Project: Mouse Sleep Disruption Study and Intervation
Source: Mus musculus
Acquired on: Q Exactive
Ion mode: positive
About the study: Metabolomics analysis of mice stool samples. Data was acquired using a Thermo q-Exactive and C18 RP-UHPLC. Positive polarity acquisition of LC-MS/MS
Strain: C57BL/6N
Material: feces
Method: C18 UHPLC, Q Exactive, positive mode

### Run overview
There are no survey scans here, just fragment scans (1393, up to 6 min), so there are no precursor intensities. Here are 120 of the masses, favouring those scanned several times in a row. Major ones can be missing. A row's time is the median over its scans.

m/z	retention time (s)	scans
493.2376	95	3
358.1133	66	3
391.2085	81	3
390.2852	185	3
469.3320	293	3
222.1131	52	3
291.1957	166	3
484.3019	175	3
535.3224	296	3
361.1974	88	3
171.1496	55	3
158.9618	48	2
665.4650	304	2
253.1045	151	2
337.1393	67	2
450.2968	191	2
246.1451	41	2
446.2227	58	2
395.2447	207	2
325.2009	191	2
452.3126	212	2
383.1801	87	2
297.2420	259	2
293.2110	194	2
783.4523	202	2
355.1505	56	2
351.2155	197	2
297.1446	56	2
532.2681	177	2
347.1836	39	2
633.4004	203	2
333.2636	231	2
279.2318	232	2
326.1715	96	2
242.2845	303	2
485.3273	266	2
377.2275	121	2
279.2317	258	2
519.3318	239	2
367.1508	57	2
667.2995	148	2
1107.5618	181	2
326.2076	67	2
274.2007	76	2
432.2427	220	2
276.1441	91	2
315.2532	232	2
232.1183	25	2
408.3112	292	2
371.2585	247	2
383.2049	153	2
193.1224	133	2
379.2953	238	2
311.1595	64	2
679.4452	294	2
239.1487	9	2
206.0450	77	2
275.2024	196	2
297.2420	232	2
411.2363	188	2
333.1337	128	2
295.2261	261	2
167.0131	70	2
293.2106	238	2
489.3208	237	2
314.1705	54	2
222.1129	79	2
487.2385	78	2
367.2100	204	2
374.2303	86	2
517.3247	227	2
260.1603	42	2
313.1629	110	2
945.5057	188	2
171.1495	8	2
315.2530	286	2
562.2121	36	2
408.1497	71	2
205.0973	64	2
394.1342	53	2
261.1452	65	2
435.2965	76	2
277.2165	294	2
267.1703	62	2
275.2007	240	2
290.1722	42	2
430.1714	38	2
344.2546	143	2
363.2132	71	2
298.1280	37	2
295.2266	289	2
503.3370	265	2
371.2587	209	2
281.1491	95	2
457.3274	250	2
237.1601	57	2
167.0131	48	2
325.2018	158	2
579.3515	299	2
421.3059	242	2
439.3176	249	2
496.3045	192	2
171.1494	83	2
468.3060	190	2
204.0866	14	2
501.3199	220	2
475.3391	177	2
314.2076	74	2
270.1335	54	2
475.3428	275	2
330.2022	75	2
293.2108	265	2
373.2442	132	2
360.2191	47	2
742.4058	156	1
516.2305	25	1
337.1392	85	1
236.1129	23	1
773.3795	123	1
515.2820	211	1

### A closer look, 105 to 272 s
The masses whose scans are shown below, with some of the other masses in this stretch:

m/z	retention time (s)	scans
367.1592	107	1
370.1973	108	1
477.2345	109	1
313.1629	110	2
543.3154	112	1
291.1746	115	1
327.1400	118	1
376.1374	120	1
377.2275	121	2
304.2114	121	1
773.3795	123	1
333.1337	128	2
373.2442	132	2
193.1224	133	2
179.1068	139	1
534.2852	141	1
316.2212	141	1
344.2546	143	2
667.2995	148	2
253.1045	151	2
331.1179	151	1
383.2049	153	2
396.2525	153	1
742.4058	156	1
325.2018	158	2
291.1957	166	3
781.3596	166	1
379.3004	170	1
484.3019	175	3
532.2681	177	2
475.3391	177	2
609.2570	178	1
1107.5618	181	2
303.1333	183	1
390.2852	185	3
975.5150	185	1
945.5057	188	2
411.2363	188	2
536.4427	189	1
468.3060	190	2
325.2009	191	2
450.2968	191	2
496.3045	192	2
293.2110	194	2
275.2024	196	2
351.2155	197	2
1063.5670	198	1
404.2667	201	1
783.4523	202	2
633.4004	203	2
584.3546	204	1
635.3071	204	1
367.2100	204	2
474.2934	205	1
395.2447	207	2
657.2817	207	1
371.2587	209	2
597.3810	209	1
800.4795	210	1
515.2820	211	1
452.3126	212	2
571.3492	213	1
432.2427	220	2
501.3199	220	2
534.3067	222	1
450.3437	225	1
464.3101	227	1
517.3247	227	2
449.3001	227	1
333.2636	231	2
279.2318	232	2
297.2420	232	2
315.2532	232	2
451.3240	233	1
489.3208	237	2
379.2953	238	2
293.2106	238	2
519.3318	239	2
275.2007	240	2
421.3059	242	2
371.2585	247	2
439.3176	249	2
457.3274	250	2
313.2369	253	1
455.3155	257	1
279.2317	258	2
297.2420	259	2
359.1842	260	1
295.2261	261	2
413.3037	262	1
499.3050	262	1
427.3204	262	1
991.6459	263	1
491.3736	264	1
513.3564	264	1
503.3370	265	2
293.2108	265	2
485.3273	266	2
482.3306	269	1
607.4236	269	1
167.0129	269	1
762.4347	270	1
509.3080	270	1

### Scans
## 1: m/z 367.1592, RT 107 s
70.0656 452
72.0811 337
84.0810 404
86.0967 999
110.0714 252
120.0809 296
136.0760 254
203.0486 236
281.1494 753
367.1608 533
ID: Ion formula probably C16H23N4O6+.
Annotated peaks:
  70.0656: C4H8N+
  72.0811: C4H10N+
  84.0810: C5H10N+
  86.0967: C5H12N+
  110.0714: C5H8N3+
  120.0809: C8H10N+
  136.0760: C8H10NO+
  281.1494: C14H21N2O4+ loss of C2H2N2O2
  367.1608: C16H23N4O6+ precursor

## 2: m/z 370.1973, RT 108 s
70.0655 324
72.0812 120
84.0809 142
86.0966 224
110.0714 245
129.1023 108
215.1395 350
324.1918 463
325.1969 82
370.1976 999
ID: Ion formula probably C17H28N3O6+. This ion alone may not settle the call.
Annotated peaks:
  70.0655: C4H8N+
  72.0812: C4H10N+
  84.0809: C5H10N+
  86.0966: C5H12N+
  110.0714: C5H8N3+
  129.1023: C6H13N2O+
  215.1395: C10H19N2O3+ loss of C7H9NO3
  324.1918: C16H26N3O4+ loss of CH2O2
  370.1976: C17H28N3O6+ precursor

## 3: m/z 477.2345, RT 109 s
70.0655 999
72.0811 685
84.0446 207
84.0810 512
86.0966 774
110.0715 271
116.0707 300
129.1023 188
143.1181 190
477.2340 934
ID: By mass alone: 116.0707 C5H10NO2+, 86.0966 C5H12N+, 84.0810 C5H10N+, 84.0446 C4H6NO+, 72.0811 C4H10N+, 70.0655 C4H8N+. Possible markers: 86.0966 (leucine or isoleucine immonium), 84.0810 (lysine or pipecolate immonium), 84.0446 (glutamate or glutamine fragment).

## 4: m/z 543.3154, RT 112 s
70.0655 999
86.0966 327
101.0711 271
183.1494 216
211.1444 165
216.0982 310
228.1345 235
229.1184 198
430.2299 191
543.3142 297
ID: C24H43N6O8+; most likely C24H42N6O8 as [M+H]+. No structure assigned.
Annotated peaks:
  70.0655: C4H8N+
  86.0966: C5H12N+
  101.0711: C4H9N2O+
  183.1494: C10H19N2O+
  211.1444: C11H19N2O2+
  216.0982: C8H14N3O4+
  228.1345: C10H18N3O3+
  229.1184: C10H17N2O4+
  430.2299: C18H32N5O7+ loss of C6H11NO
  543.3142: C24H43N6O8+ precursor

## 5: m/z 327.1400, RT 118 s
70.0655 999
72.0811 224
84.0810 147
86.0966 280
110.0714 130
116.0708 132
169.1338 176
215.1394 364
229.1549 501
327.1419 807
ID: Formula candidates: C11H23N2O9+, score 0.61. Top candidate: [M+H]+ of C11H22N2O9. If C11H23N2O9+: assigned product ions: 215.1394 C10H19N2O3+, 169.1338 C9H17N2O+, 116.0708 C5H10NO2+, 86.0966 C5H12N+, 84.0810 C5H10N+, 72.0811 C4H10N+, 70.0655 C4H8N+.

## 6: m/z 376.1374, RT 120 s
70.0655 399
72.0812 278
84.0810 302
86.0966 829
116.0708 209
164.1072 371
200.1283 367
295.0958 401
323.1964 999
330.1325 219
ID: Ion formula probably C19H22NO7+. This scan alone may not settle the call.
Annotated peaks:
  70.0655: C4H8N+
  72.0812: C4H10N+
  84.0810: C5H10N+
  86.0966: C5H12N+
  116.0708: C5H10NO2+
  164.1072: C10H14NO+
  295.0958: C18H15O4+
  330.1325: C18H20NO5+ loss of CH2O2

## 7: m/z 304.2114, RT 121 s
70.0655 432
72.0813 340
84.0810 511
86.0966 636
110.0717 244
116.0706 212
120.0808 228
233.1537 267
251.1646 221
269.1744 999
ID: Ion formula probably C15H30NO5+.
Annotated peaks:
  233.1537: C15H21O2+
  251.1646: C15H23O3+ loss of 2 H2O + NH3
  269.1744: C15H25O4+ loss of H2O + NH3

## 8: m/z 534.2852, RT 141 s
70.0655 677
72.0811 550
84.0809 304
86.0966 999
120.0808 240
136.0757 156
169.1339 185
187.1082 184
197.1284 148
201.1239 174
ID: By mass alone: 120.0808 C8H10N+, 86.0966 C5H12N+, 84.0809 C5H10N+, 72.0811 C4H10N+, 70.0655 C4H8N+. Possible markers: 120.0808 (phenylalanine immonium), 86.0966 (leucine or isoleucine immonium), 84.0809 (lysine or pipecolate immonium).

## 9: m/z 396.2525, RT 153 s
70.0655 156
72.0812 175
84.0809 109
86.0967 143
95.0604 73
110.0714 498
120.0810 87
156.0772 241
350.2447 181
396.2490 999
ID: By mass alone: 120.0810 C8H10N+, 95.0604 C5H7N2+, 86.0967 C5H12N+, 84.0809 C5H10N+, 72.0812 C4H10N+, 70.0655 C4H8N+. Possible markers: 120.0810 (phenylalanine immonium), 86.0967 (leucine or isoleucine immonium), 84.0809 (lysine or pipecolate immonium).

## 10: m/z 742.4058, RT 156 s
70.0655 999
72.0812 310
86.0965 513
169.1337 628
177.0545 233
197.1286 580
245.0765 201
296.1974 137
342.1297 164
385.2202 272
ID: By mass alone: 86.0965 C5H12N+, 72.0812 C4H10N+, 70.0655 C4H8N+. Possible markers: 86.0965 (leucine or isoleucine immonium), 70.0655 (proline immonium).

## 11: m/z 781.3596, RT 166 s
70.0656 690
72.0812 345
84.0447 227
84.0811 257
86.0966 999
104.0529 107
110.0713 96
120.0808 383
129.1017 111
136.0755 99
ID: By mass alone: 120.0808 C8H10N+, 110.0713 C5H8N3+, 86.0966 C5H12N+, 84.0811 C5H10N+, 84.0447 C4H6NO+, 72.0812 C4H10N+, 70.0656 C4H8N+. Possible markers: 120.0808 (phenylalanine immonium), 86.0966 (leucine or isoleucine immonium), 84.0811 (lysine or pipecolate immonium).

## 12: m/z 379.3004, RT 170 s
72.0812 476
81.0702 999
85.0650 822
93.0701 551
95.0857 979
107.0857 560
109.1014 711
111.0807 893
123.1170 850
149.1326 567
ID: By mass alone: 149.1326 C11H17+, 123.1170 C9H15+, 111.0807 C7H11O+, 109.1014 C8H13+, 107.0857 C8H11+, 95.0857 C7H11+, 93.0701 C7H9+, 85.0650 C5H9O+, 81.0702 C6H9+, 72.0812 C4H10N+.

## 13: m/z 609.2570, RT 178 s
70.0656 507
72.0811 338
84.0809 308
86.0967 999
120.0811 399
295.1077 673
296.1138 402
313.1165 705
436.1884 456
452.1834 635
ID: By mass alone: 120.0811 C8H10N+, 86.0967 C5H12N+, 84.0809 C5H10N+, 72.0811 C4H10N+, 70.0656 C4H8N+. Possible markers: 120.0811 (phenylalanine immonium), 86.0967 (leucine or isoleucine immonium), 84.0809 (lysine or pipecolate immonium).

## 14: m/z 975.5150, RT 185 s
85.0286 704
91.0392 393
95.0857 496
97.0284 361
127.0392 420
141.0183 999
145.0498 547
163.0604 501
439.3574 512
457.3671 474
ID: By mass alone: 127.0392 C6H7O3+, 95.0857 C7H11+, 91.0392 C3H7O3+, 85.0286 C4H5O2+.

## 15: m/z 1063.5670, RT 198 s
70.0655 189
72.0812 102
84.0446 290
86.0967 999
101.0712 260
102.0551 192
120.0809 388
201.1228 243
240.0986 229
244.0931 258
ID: By mass alone: 120.0809 C8H10N+, 102.0551 C4H8NO2+, 101.0712 C4H9N2O+, 86.0967 C5H12N+, 84.0446 C4H6NO+, 72.0812 C4H10N+, 70.0655 C4H8N+. Possible markers: 120.0809 (phenylalanine immonium), 86.0967 (leucine or isoleucine immonium), 84.0446 (glutamate or glutamine fragment).

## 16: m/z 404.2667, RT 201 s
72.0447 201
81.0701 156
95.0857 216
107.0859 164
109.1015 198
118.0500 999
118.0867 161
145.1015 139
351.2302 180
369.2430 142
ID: Ion formula probably C20H38NO7+.
Annotated peaks:
  72.0447: C3H6NO+
  81.0701: C6H9+
  95.0857: C7H11+
  107.0859: C8H11+
  109.1015: C8H13+
  118.0500: C4H8NO3+
  118.0867: C5H12NO2+
  145.1015: C11H13+

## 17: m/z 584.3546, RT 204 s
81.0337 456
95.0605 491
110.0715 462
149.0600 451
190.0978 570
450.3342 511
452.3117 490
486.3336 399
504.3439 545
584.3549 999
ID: Losses from the precursor: C5H8O4 to 452.3117. By mass alone: 95.0605 C5H7N2+, 81.0337 C5H5O+. Formula candidates: C29H50N3O9+, score 0.33.

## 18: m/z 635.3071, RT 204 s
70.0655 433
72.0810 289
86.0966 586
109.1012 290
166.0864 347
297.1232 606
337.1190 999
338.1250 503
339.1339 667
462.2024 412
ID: C34H43N4O8+; most likely C34H42N4O8 as [M+H]+. No structure assigned. This scan alone may not settle the call.
Annotated peaks:
  70.0655: C4H8N+
  72.0810: C4H10N+
  86.0966: C5H12N+
  109.1012: C8H13+
  166.0864: C9H12NO2+
  297.1232: C17H17N2O3+
  337.1190: C19H17N2O4+
  338.1250: C16H20NO7+
  339.1339: C19H19N2O4+
  462.2024: C26H28N3O5+ loss of C8H15NO3
Possible structures for C34H42N4O8 [M+H]+ (probability):
  0.10 CCC1=C(C)C(Cc2[nH]c(C3c4[nH]c(CC5NC(=O)C(C)=C5CCO)c(C)c4C(=O)C3C(=O)OC)c(CCC(=O)O)c2C)NC1=O (in silico)
  0.90 none of these

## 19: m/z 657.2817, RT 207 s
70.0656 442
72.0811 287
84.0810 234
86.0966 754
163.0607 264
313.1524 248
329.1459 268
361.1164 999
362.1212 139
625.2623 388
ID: By mass alone: 86.0966 C5H12N+, 84.0810 C5H10N+, 72.0811 C4H10N+, 70.0656 C4H8N+. Possible markers: 86.0966 (leucine or isoleucine immonium), 84.0810 (lysine or pipecolate immonium), 70.0656 (proline immonium).

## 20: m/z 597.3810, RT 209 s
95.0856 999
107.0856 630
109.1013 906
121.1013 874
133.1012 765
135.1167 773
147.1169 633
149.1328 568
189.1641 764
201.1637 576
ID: By mass alone: 149.1328 C11H17+, 147.1169 C11H15+, 135.1167 C10H15+, 133.1012 C10H13+, 109.1013 C8H13+, 107.0856 C8H11+, 95.0856 C7H11+.

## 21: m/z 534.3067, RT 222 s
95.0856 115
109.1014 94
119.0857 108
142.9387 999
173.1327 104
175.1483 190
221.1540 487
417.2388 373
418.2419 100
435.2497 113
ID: By mass alone: 173.1327 C13H17+, 119.0857 C9H11+, 109.1014 C8H13+, 95.0856 C7H11+.

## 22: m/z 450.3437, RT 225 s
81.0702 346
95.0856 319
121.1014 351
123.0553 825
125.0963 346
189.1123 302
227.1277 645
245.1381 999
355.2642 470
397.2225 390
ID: By mass alone: 95.0856 C7H11+, 81.0702 C6H9+.

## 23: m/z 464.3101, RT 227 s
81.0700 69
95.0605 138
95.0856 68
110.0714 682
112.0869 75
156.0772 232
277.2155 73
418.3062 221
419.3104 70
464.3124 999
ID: Ion formula probably C25H42N3O5+. Likely class: Carboxylic acids and derivatives. This scan alone may not settle the call.
Annotated peaks:
  81.0700: C6H9+
  95.0605: C5H7N2+
  95.0856: C7H11+
  110.0714: C5H8N3+
  112.0869: C5H10N3+
  156.0772: C6H10N3O2+
  277.2155: C18H29O2+ loss of C7H13N3O3
  418.3062: C24H40N3O3+ loss of CH2O2
  464.3124: C25H42N3O5+ precursor

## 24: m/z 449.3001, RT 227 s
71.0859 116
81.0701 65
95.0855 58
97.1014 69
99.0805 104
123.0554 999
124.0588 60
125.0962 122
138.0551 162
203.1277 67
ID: Ion formula probably C25H41N2O5+. This ion alone may not settle the call.
Annotated peaks:
  71.0859: C5H11+
  81.0701: C6H9+
  95.0855: C7H11+
  97.1014: C7H13+
  99.0805: C6H11O+
  123.0554: C6H7N2O+
  125.0962: C8H13O+
  138.0551: C7H8NO2+
  203.1277: C10H19O4+

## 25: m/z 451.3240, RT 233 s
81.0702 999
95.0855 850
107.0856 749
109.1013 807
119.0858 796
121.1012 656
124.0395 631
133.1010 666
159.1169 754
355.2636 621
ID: By mass alone: 159.1169 C12H15+, 133.1010 C10H13+, 119.0858 C9H11+, 109.1013 C8H13+, 107.0856 C8H11+, 95.0855 C7H11+, 81.0702 C6H9+.

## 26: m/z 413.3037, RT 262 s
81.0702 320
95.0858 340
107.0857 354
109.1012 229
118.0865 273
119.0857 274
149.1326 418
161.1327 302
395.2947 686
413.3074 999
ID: Ion formula C27H41O3+; adduct and structure open. Likely class: Steroids and steroid derivatives.
Annotated peaks:
  81.0702: C6H9+
  95.0858: C7H11+
  107.0857: C8H11+
  109.1012: C8H13+
  119.0857: C9H11+
  149.1326: C11H17+
  161.1327: C12H17+
  395.2947: C27H39O2+ loss of H2O
  413.3074: C27H41O3+ precursor

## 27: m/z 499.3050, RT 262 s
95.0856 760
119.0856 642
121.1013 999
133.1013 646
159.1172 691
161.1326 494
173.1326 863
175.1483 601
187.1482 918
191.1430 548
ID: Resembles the [M+H]+ spectrum of ilexgeninA (CC1CCC2(C(=O)O)CCC3(C)C(=CCC4C5(C)CCC(O)C(C)(C(=O)O)C5CCC43C)C2C1(C)O, m/z 503.3367); the precursor differs by -H4. Ion C30H43O6+, neutral C30H42O6. The formula is firmer than the structure.
Annotated peaks:
  95.0856: C7H11+
  119.0856: C9H11+
  133.1013: C10H13+
  159.1172: C12H15+
  161.1326: C12H17+
  173.1326: C13H17+
  175.1483: C13H19+
  187.1482: C14H19+

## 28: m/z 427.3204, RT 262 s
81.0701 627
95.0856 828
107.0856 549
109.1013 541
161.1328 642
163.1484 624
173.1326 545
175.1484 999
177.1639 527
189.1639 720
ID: Ion formula C28H43O3+; adduct and structure open.
Annotated peaks:
  81.0701: C6H9+
  95.0856: C7H11+
  107.0856: C8H11+
  109.1013: C8H13+
  161.1328: C12H17+
  163.1484: C12H19+
  173.1326: C13H17+
  175.1484: C13H19+
  177.1639: C13H21+
  189.1639: C14H21+

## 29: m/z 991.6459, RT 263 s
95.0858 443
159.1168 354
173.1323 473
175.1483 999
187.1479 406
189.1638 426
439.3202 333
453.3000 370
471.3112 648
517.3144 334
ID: By mass alone: 173.1323 C13H17+, 159.1168 C12H15+, 95.0858 C7H11+.

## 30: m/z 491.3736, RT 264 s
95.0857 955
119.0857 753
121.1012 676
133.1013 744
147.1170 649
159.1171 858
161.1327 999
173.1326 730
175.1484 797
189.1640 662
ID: Ion formula C30H51O5+; adduct and structure open.
Annotated peaks:
  95.0857: C7H11+
  119.0857: C9H11+
  133.1013: C10H13+
  147.1170: C11H15+
  159.1171: C12H15+
  161.1327: C12H17+
  173.1326: C13H17+
  175.1484: C13H19+
  189.1640: C14H21+

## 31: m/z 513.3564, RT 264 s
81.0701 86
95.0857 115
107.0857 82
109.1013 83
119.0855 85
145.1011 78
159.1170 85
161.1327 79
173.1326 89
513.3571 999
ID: Ion formula C32H49O5+; adduct and structure open. Likely class: Prenol lipids.
Annotated peaks:
  81.0701: C6H9+
  95.0857: C7H11+
  107.0857: C8H11+
  109.1013: C8H13+
  119.0855: C9H11+
  145.1011: C11H13+
  159.1170: C12H15+
  161.1327: C12H17+
  173.1326: C13H17+
  513.3571: C32H49O5+ precursor

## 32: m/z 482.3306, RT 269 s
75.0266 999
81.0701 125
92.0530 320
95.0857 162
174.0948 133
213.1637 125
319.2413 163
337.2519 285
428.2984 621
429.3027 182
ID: C27H48NO4S+; most likely C27H47NO4S as [M+H]+. No structure assigned. Likely class: Steroids and steroid derivatives.
Annotated peaks:
  75.0266: C3H7S+
  81.0701: C6H9+
  92.0530: C3H10NS+
  95.0857: C7H11+
  174.0948: C8H16NOS+
  213.1637: C16H21+
  319.2413: C24H31+
  337.2519: C24H33O+
  428.2984: C27H42NOS+ loss of 3 H2O
Possible structures for C27H47NO4S [M+H]+ (probability):
  0.45 CSCCNC(=O)CCC(C)C1CCC2C3C(O)CC4CC(O)CCC4(C)C3CC(O)C12C
  0.14 CSCCNC(=O)CCC(C)C1CCC2C3C(O)C(O)C4CC(O)CCC4(C)C3CCC12C
  0.03 CSCCNC(=O)CCC(C)C1C(O)CC2C3C(O)CC4CC(O)CCC4(C)C3CCC21C (in silico)
  0.38 none of these

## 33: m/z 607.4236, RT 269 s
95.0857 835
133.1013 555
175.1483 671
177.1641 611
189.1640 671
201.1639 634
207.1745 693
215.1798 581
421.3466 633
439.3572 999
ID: C35H59O8+; most likely C35H58O8 as [M+H]+. No structure assigned.
Annotated peaks:
  95.0857: C7H11+
  133.1013: C10H13+
  175.1483: C13H19+
  177.1641: C13H21+
  189.1640: C14H21+
  201.1639: C15H21+
  207.1745: C14H23O+
  215.1798: C16H23+
  439.3572: C30H47O2+ loss of C5H12O6
Possible structures for C35H58O8 [M+H]+ (probability):
  0.13 CC1(C)CC2C3=CCC4C5(C)CCC(O)C(C)(CO)C5CCC4(C)C3(C)CCC2(C)C(OC2OCC(O)C(O)C2O)C1O
  0.05 CC1(C)CC2C3=CCC4C5(C)CCC(O)C(C)(CO)C5CCC4(C)C3(C)CCC2(C)C(O)C1OC1OCC(O)C(O)C1O
  0.82 none of these

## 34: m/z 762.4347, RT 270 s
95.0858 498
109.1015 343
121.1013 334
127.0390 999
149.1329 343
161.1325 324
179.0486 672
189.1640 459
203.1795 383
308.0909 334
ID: Ion formula probably C40H64N3O9S+.
Annotated peaks:
  95.0858: C7H11+
  109.1015: C8H13+
  127.0390: C6H7O3+
  149.1329: C11H17+
  161.1325: C12H17+
  189.1640: C14H21+
  203.1795: C15H23+

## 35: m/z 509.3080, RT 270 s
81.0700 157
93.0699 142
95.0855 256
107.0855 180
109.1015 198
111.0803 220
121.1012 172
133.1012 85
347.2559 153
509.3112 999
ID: Losses from the precursor: C6H10O5 to 347.2559. By mass alone: 133.1012 C10H13+, 109.1015 C8H13+, 107.0855 C8H11+, 95.0855 C7H11+, 93.0699 C7H9+, 81.0700 C6H9+. Formula candidates: C23H45N2O10+, score 0.47.

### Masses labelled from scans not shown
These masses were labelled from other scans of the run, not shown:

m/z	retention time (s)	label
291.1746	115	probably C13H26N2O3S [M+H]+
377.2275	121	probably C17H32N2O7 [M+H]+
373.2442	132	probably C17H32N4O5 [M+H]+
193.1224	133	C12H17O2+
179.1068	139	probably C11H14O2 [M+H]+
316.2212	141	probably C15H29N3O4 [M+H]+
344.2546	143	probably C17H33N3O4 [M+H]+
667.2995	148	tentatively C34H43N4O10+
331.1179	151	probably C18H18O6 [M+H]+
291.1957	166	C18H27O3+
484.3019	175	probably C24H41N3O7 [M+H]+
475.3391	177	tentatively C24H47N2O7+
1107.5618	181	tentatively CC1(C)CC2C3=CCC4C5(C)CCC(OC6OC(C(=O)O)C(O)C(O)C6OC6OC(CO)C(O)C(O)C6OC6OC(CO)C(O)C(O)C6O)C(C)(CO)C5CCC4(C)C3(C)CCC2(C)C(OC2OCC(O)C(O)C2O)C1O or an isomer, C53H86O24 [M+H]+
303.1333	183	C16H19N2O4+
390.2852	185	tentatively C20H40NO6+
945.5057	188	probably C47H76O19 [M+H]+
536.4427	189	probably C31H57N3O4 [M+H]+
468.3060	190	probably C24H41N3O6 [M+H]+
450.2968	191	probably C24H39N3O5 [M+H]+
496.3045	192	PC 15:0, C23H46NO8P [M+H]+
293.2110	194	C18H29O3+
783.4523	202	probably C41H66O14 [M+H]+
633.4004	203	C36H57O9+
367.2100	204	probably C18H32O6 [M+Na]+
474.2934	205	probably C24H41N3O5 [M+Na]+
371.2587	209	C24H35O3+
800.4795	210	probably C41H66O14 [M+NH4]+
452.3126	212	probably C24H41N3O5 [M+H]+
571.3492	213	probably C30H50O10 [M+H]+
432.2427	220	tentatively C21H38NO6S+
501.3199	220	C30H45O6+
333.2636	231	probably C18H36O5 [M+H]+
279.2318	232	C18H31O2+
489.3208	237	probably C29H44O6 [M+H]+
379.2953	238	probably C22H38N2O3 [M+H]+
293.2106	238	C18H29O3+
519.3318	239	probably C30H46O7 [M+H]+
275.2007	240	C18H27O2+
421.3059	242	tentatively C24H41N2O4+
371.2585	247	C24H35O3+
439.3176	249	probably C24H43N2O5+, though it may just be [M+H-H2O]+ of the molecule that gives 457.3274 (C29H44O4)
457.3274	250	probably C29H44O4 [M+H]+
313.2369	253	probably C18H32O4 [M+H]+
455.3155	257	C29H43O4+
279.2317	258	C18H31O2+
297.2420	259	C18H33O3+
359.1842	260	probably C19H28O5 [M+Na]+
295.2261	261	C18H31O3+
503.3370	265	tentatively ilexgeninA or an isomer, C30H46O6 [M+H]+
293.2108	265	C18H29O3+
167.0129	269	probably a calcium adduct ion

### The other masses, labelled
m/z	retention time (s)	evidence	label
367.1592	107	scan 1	tentatively C16H23N4O6+
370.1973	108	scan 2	tentatively C17H28N3O6+
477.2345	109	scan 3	not assigned
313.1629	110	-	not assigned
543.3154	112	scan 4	probably C24H42N6O8 [M+H]+
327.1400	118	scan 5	not assigned
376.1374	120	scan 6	tentatively C19H22NO7+
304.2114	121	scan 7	tentatively C15H30NO5+
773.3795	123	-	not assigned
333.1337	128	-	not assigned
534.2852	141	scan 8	not assigned
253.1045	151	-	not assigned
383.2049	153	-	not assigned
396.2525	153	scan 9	not assigned
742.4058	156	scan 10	not assigned
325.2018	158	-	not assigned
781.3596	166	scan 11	not assigned
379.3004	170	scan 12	not assigned
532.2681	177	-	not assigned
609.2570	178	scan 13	not assigned
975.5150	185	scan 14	not assigned
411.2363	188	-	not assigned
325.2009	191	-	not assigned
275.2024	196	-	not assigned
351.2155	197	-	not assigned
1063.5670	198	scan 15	not assigned
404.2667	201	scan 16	tentatively C20H38NO7+
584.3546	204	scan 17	not assigned
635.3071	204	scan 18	probably C34H42N4O8 [M+H]+
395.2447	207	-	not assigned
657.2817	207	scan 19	not assigned
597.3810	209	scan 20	not assigned
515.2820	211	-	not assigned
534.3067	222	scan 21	not assigned
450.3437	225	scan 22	not assigned
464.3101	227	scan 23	tentatively C25H42N3O5+
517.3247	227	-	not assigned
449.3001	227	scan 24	tentatively C25H41N2O5+
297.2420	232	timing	probably [M+H-2H2O]+ of the molecule that gives 333.2636 (C18H36O5)
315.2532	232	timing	probably [M+H-H2O]+ of the molecule that gives 333.2636 (C18H36O5)
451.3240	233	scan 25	not assigned
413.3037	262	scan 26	C27H41O3+
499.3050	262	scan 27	probably C30H42O6 [M+H]+
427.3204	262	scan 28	C28H43O3+
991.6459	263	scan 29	not assigned
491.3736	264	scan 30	C30H51O5+
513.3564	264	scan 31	C32H49O5+
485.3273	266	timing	probably [M+H-H2O]+ of the molecule that gives 503.3370 (tentatively ilexgeninA or an isomer)
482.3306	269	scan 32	probably C27H47NO4S [M+H]+
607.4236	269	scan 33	probably C35H58O8 [M+H]+
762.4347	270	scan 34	tentatively C40H64N3O9S+
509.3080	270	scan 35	not assigned

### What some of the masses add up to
- At 231 s, 3 masses probably come from one molecule, C18H36O5: 333.2636 [M+H]+, 315.2532 [M+H-H2O]+ and 297.2420 [M+H-2H2O]+.
- At 265 s, 2 masses probably come from one molecule, tentatively ilexgeninA or an isomer (C30H46O6): 503.3370 [M+H]+ and 485.3273 [M+H-H2O]+.